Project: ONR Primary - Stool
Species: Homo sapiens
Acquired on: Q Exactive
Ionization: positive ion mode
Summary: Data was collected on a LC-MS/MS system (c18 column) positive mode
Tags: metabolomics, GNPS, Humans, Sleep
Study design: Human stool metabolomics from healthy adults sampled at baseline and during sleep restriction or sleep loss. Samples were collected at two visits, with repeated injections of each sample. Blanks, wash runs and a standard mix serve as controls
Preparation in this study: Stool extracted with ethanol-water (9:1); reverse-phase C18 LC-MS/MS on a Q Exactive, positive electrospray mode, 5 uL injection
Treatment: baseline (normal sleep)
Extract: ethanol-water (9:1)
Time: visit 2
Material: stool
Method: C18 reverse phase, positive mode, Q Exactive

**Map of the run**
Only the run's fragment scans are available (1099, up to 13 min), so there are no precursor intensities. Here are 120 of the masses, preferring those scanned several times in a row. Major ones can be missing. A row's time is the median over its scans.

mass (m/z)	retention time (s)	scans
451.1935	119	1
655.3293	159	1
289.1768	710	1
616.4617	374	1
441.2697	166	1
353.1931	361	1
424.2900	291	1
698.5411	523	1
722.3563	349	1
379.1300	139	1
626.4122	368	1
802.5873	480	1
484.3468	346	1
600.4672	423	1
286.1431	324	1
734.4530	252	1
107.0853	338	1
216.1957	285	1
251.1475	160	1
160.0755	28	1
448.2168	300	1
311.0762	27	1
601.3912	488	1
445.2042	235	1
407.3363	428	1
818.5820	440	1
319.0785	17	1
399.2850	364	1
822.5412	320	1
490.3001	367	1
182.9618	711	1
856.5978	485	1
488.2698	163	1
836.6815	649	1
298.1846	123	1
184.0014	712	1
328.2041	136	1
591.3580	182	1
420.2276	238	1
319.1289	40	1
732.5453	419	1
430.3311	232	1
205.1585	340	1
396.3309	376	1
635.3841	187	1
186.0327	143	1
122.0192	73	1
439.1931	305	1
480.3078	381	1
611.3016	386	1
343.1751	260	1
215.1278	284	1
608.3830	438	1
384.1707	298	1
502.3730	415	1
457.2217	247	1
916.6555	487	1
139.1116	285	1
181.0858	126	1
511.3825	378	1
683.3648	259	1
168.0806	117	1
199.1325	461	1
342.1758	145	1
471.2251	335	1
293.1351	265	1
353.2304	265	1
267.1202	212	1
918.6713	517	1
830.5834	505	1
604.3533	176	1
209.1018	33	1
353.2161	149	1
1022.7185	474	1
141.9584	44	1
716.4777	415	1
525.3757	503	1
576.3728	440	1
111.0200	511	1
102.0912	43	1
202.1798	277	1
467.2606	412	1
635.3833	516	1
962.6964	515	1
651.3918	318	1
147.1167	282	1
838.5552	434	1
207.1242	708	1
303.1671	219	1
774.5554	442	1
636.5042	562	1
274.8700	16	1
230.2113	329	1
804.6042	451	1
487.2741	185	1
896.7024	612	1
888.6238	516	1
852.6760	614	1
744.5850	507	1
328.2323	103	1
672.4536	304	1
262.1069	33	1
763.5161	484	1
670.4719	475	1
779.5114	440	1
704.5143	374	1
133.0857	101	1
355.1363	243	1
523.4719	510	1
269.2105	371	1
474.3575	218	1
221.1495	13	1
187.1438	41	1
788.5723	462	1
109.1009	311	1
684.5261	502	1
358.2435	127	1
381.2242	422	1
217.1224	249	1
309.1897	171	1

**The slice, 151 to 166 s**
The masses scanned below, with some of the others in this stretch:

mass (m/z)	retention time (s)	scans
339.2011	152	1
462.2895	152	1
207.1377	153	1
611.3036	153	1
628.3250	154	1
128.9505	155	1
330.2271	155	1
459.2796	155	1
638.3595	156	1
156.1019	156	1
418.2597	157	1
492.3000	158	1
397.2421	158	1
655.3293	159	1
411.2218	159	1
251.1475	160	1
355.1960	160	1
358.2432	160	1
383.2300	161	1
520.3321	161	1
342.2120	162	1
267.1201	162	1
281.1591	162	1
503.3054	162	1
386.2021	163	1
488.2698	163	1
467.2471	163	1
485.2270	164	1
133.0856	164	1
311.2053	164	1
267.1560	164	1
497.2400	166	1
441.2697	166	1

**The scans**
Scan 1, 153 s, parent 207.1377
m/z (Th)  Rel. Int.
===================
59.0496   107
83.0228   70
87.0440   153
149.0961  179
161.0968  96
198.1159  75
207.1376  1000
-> C13H19O2+; most likely C13H18O2 as [M+H]+. No structure assigned. Confidence 0.75.
Possible structures for C13H18O2 [M+H]+ (probability): 2,2,5-trimethyl-5-phenyl-1,3-dioxane, CC1(C)OCC(C)(c2ccccc2)CO1, p=6%; 4-methyl-2-[1-(2-methylphenyl)ethyl]-1,3-dioxolane, Cc1ccccc1C(C)C1OCC(C)O1, p=5%; 2-(2,4-dimethylphenyl)-2-methyl-1,3-dioxane, Cc1ccc(C2(C)OCCCO2)c(C)c1, p=3%; none of these, p=86%
Annotated peaks: 207.1376 precursor; 161.0968 C11H13O+ loss of C2H6O; 149.0961 C10H13O+ loss of C3H6O; 87.0440 C4H7O2+; 59.0496 C3H7O+

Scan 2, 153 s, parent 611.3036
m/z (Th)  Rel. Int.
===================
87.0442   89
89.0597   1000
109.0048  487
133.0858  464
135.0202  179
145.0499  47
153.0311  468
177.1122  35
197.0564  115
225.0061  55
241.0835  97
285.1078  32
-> Small ions: 89.0597 C4H9O2+, 87.0442 C4H7O2+. Often a marker: 89.0597 (polyethylene glycol unit); isomers are possible.

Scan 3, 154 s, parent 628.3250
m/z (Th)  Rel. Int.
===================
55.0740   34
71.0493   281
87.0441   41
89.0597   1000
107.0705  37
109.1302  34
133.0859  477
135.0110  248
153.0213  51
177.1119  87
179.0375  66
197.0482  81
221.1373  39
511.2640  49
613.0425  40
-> Small ions: 89.0597 C4H9O2+, 71.0493 C4H7O+. Often a marker: 89.0597 (polyethylene glycol unit); isomers are possible. Ranked ion formulas (unconfirmed): C30H50N3O9S+, score 0.20.

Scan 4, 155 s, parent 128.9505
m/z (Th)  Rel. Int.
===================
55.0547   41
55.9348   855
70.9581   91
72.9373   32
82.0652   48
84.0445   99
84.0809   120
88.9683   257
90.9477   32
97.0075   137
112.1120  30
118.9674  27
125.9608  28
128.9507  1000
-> Likely inorganic or metal-containing ion. Confidence 0.80.

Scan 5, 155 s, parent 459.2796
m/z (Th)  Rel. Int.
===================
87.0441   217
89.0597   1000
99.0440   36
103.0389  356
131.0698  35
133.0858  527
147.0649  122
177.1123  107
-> Likely decaethylene glycol, OCCOCCOCCOCCOCCOCCOCCOCCOCCOCCO (C20H42O11, [M+H]+). Confidence 0.78. Class: Organooxygen compounds.
Possible structures for C20H42O11 [M+H]+ (probability): decaethylene glycol, OCCOCCOCCOCCOCCOCCOCCOCCOCCOCCO, p=78%; none of these, p=22%
Annotated peaks: 177.1123 C8H17O4+ (piece *CCOCCOCCOCCO); 147.0649 C6H11O4+; 103.0389 C4H7O3+; 89.0597 C4H9O2+ (piece *CCOCCO); 87.0441 C4H7O2+

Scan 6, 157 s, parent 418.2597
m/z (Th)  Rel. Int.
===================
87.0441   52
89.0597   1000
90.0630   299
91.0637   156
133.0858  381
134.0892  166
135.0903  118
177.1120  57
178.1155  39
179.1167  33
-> Small ions: 89.0597 C4H9O2+, 87.0441 C4H7O2+. Often a marker: 89.0597 (polyethylene glycol unit); isomers are possible.

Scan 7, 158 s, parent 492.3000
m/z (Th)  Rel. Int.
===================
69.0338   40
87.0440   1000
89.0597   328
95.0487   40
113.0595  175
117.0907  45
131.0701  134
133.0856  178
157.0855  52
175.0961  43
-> [M+NH4]+ of C20H42O12; a weak lead is OCCOCCOCCOCCOCCOOCCOCCOCCOCCOCCO or something close to it. Confidence 0.52.
Possible structures for C20H42O12 [M+NH4]+ (probability): OCCOCCOCCOCCOCCOOCCOCCOCCOCCOCCO, p=20%; none of these, p=80%
Annotated peaks: 175.0961 C8H15O4+; 157.0855 C8H13O3+; 131.0701 C6H11O3+; 117.0907 C6H13O2+; 113.0595 C6H9O2+; 89.0597 C4H9O2+; 87.0440 C4H7O2+; 69.0338 C4H5O+

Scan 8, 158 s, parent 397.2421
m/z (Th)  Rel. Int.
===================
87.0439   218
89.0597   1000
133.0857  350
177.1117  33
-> Ion formula probably C18H37O9+. Confidence 0.90.
Possible structures (probability): Nonaethylene glycol, OCCOCCOCCOCCOCCOCCOCCOCCOCCO as [M+H-H2O]+, p=29%; C=COCCOCCOCCOCCOCCOCCOCCOCCO as [M+H]+, p=23%; 1,4,7,10,13,16,19,22,25-nonaoxacycloheptacosane, C1COCCOCCOCCOCCOCCOCCOCCOCCO1 as [M+H]+, p=11%; CCOCCOCCOCCOCCOCCOCCOCCC(=O)OC as [M+H]+, p=6%; none of these, p=31%
Annotated peaks: 89.0597 C4H9O2+; 87.0439 C4H7O2+

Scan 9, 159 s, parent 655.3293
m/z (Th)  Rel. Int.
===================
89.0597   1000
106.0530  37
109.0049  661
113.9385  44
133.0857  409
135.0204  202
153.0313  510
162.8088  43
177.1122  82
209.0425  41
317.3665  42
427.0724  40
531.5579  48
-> Ranked ion formulas (unconfirmed): C31H52NaO13+, score 0.52. If right, neutral C31H52O13, [M+Na]+. Assuming C31H52NaO13+: fragment formulas: 209.0425 C8H10NaO5+, 177.1122 C8H17O4+, 153.0313 C9H6NaO+, 89.0597 C4H9O2+.

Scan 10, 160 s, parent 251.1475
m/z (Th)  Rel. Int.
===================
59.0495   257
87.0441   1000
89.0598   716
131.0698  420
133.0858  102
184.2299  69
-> C11H23O6+; most likely C11H22O6 as [M+H]+. No structure assigned. Confidence 0.98.
Possible structures for C11H22O6 [M+H]+ (probability): methyl 3-[2-[2-(2-methoxyethoxy)ethoxy]ethoxy]propanoate, COCCOCCOCCOCCC(=O)OC, p=11%; none of these, p=89%
Annotated peaks: 131.0698 C6H11O3+; 89.0598 C4H9O2+; 87.0441 C4H7O2+; 59.0495 C3H7O+

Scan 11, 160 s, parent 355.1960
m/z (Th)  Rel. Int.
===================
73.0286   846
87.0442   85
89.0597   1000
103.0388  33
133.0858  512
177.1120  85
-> C15H31O9+; most likely C15H30O9 as [M+H]+. No structure assigned. Confidence 0.98. Class: Carboxylic acids and derivatives.
Possible structures for C15H30O9 [M+H]+ (probability): O=COCCOCCOCCOCCOCCOCCOCCO (in silico), p=22%; none of these, p=78%
Annotated peaks: 177.1120 C8H17O4+; 89.0597 C4H9O2+; 87.0442 C4H7O2+; 73.0286 C3H5O2+

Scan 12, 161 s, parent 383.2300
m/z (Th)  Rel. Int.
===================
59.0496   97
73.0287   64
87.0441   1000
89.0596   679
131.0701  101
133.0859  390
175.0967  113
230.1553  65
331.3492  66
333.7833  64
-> Small ions: 131.0701 C6H11O3+, 89.0596 C4H9O2+, 87.0441 C4H7O2+, 73.0287 C3H5O2+, 59.0496 C3H7O+. Often a marker: 89.0596 (polyethylene glycol unit); isomers are possible.

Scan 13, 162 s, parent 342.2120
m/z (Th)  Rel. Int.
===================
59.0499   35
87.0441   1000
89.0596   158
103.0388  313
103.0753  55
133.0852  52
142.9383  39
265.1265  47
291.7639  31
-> C14H32NO8+; most likely C14H28O8 as [M+NH4]+. No structure assigned. Confidence 0.98.
Possible structures for C14H28O8 [M+NH4]+ (probability): COCCOCCOCCOCCOCCOCC(=O)OC, p=19%; formylmethyl hexaethylene glycol, O=CCOCCOCCOCCOCCOCCOCCO, p=4%; COC(=O)CCOCCOCCOCCOCCOCCO, p=4%; none of these, p=73%
Annotated peaks: 103.0753 C5H11O2+; 103.0388 C4H7O3+; 89.0596 C4H9O2+; 87.0441 C4H7O2+

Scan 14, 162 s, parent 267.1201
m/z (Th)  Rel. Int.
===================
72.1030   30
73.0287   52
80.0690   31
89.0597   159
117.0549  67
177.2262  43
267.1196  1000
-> Small ions: 117.0549 C5H9O3+, 89.0597 C4H9O2+, 73.0287 C3H5O2+. Often a marker: 89.0597 (polyethylene glycol unit); isomers are possible.

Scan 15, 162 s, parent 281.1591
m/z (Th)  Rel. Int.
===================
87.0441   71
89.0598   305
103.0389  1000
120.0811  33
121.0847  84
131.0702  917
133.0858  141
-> Tentatively CCOC(=O)COCCOCCOCCOCCO (C12H24O7, [M+H]+). Confidence 0.67. Class: Carboxylic acids and derivatives.
Possible structures for C12H24O7 [M+H]+ (probability): CCOC(=O)COCCOCCOCCOCCO, p=67%; none of these, p=33%
Annotated peaks: 131.0702 C6H11O3+; 103.0389 C4H7O3+; 89.0598 C4H9O2+; 87.0441 C4H7O2+

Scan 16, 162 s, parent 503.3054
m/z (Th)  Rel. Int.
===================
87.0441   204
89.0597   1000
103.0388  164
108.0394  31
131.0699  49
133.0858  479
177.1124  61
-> Putatively undecaethylene glycol (C22H46O12, [M+H]+): OCCOCCOCCOCCOCCOCCOCCOCCOCCOCCOCCO.
Annotated peaks: 177.1124 C8H17O4+ (piece *CCOCCOCCOCCO); 131.0699 C6H11O3+; 89.0597 C4H9O2+ (piece *CCOCCO); 87.0441 C4H7O2+

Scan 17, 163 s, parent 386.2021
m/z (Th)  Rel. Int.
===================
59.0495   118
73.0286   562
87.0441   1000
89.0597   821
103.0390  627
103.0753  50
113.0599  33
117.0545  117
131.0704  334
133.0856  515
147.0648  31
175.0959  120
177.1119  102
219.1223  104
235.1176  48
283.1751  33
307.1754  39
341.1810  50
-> C15H32NO10+; most likely C15H28O10 as [M+NH4]+. No structure assigned. Confidence 0.93.
Annotated peaks: 341.1810 C14H29O9+ loss of CH3NO; 235.1176 C10H19O6+; 219.1223 C10H19O5+; 177.1119 C8H17O4+; 175.0959 C8H15O4+; 131.0704 C6H11O3+; 117.0545 C5H9O3+; 103.0753 C5H11O2+; 103.0390 C4H7O3+; 89.0597 C4H9O2+; 87.0441 C4H7O2+; 73.0286 C3H5O2+; 59.0495 C3H7O+

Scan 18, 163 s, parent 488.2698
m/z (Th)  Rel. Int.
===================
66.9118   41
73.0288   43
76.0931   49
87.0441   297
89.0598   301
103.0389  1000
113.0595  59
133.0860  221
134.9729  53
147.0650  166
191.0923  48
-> C20H42NO12+; most likely C20H38O12 as [M+NH4]+. No structure assigned. Confidence 0.95. Class: Carboxylic acids and derivatives.
Possible structures for C20H38O12 [M+NH4]+ (probability): COC(=O)CCOCCOCCOCCOCCOCCOCCOCCOCC(=O)O, p=25%; CC(=O)OCCOCCOCCOCCOCCOCCOCCOCCOCC(=O)O, p=17%; O=CCOCCOCCOCCOCCOCCOCCOCCOCCOCC(=O)O (in silico), p=3%; none of these, p=55%
Annotated peaks: 191.0923 C8H15O5+; 147.0650 C6H11O4+; 113.0595 C6H9O2+; 103.0389 C4H7O3+; 89.0598 C4H9O2+; 87.0441 C4H7O2+; 73.0288 C3H5O2+

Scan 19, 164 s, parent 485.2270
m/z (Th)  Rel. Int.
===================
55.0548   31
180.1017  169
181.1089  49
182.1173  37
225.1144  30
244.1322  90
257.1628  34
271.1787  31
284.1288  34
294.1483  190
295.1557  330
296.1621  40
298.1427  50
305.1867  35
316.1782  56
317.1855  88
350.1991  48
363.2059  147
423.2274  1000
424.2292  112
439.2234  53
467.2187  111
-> The ion is best explained as C26H33N2O7+.
Annotated peaks: 467.2187 C26H31N2O6+ loss of H2O; 439.2234 C25H31N2O5+ loss of CH2O2; 423.2274 C25H31N2O4+ loss of CH2O3; 363.2059 C23H27N2O2+; 317.1855 C18H25N2O3+; 298.1427 C18H20NO3+; 295.1557 C19H21NO2+•; 294.1483 C19H20NO2+; 244.1322 C15H18NO2+; 180.1017 C10H14NO2+

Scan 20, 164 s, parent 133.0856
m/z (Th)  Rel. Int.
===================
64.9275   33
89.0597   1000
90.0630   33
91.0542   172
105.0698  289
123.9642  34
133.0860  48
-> Composition C6H13O3+; not identified further. May be an in-source fragment. Confidence 0.99.
Annotated peaks: 89.0597 C4H9O2+ loss of C2H4O

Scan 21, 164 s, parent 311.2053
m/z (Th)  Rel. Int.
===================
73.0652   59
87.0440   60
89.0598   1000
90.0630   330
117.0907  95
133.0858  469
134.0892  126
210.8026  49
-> Tentatively CCOCCOCCOCCOCCOCCOCCO (C14H30O7, [M+H]+). Confidence 0.65. Class: Organooxygen compounds.
Possible structures for C14H30O7 [M+H]+ (probability): CCOCCOCCOCCOCCOCCOCCO, p=65%; none of these, p=35%
Annotated peaks: 117.0907 C6H13O2+; 89.0598 C4H9O2+; 87.0440 C4H7O2+; 73.0652 C4H9O+

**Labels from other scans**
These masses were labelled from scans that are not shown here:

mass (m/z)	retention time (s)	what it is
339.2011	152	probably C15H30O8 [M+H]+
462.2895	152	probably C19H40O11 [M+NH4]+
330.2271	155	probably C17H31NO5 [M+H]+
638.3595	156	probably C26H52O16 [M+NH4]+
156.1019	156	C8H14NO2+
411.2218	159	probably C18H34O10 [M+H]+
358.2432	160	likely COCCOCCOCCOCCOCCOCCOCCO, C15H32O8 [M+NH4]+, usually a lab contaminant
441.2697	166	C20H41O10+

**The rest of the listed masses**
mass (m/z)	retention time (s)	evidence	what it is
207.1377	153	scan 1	probably C13H18O2 [M+H]+
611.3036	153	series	likely an ethoxylated polymer, in a series 44.026 Da apart in neutral mass
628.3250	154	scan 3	unlabelled
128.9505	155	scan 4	probably an inorganic or metal-containing ion
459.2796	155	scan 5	likely decaethylene glycol, C20H42O11 [M+H]+, usually a lab contaminant
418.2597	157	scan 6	unlabelled
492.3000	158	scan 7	tentatively OCCOCCOCCOCCOCCOOCCOCCOCCOCCOCCO or an isomer, C20H42O12 [M+NH4]+, usually a lab contaminant
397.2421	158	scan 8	tentatively C18H37O9+
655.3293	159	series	likely an ethoxylated polymer, in a series 44.026 Da apart in neutral mass
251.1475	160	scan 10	probably C11H22O6 [M+H]+
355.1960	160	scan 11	probably C15H30O9 [M+H]+
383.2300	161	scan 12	unlabelled
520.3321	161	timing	probably [M+NH4]+ of the molecule that gives 503.3054 (putatively undecaethylene glycol), usually a lab contaminant
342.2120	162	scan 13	probably C14H28O8 [M+NH4]+
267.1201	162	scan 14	unlabelled
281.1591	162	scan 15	tentatively CCOC(=O)COCCOCCOCCOCCO, C12H24O7 [M+H]+, usually a lab contaminant
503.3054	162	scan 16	putatively undecaethylene glycol, C22H46O12 [M+H]+, usually a lab contaminant
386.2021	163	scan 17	probably C15H28O10 [M+NH4]+
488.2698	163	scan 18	probably C20H38O12 [M+NH4]+
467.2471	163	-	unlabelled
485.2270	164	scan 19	C26H33N2O7+
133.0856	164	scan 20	C6H13O3+
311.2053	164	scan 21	tentatively CCOCCOCCOCCOCCOCCOCCO, C14H30O7 [M+H]+, usually a lab contaminant
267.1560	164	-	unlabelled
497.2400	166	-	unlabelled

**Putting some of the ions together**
- At 162 s, 2 masses probably come from one molecule, putatively undecaethylene glycol (C22H46O12), usually a lab contaminant: 503.3054 [M+H]+ and 520.3321 [M+NH4]+.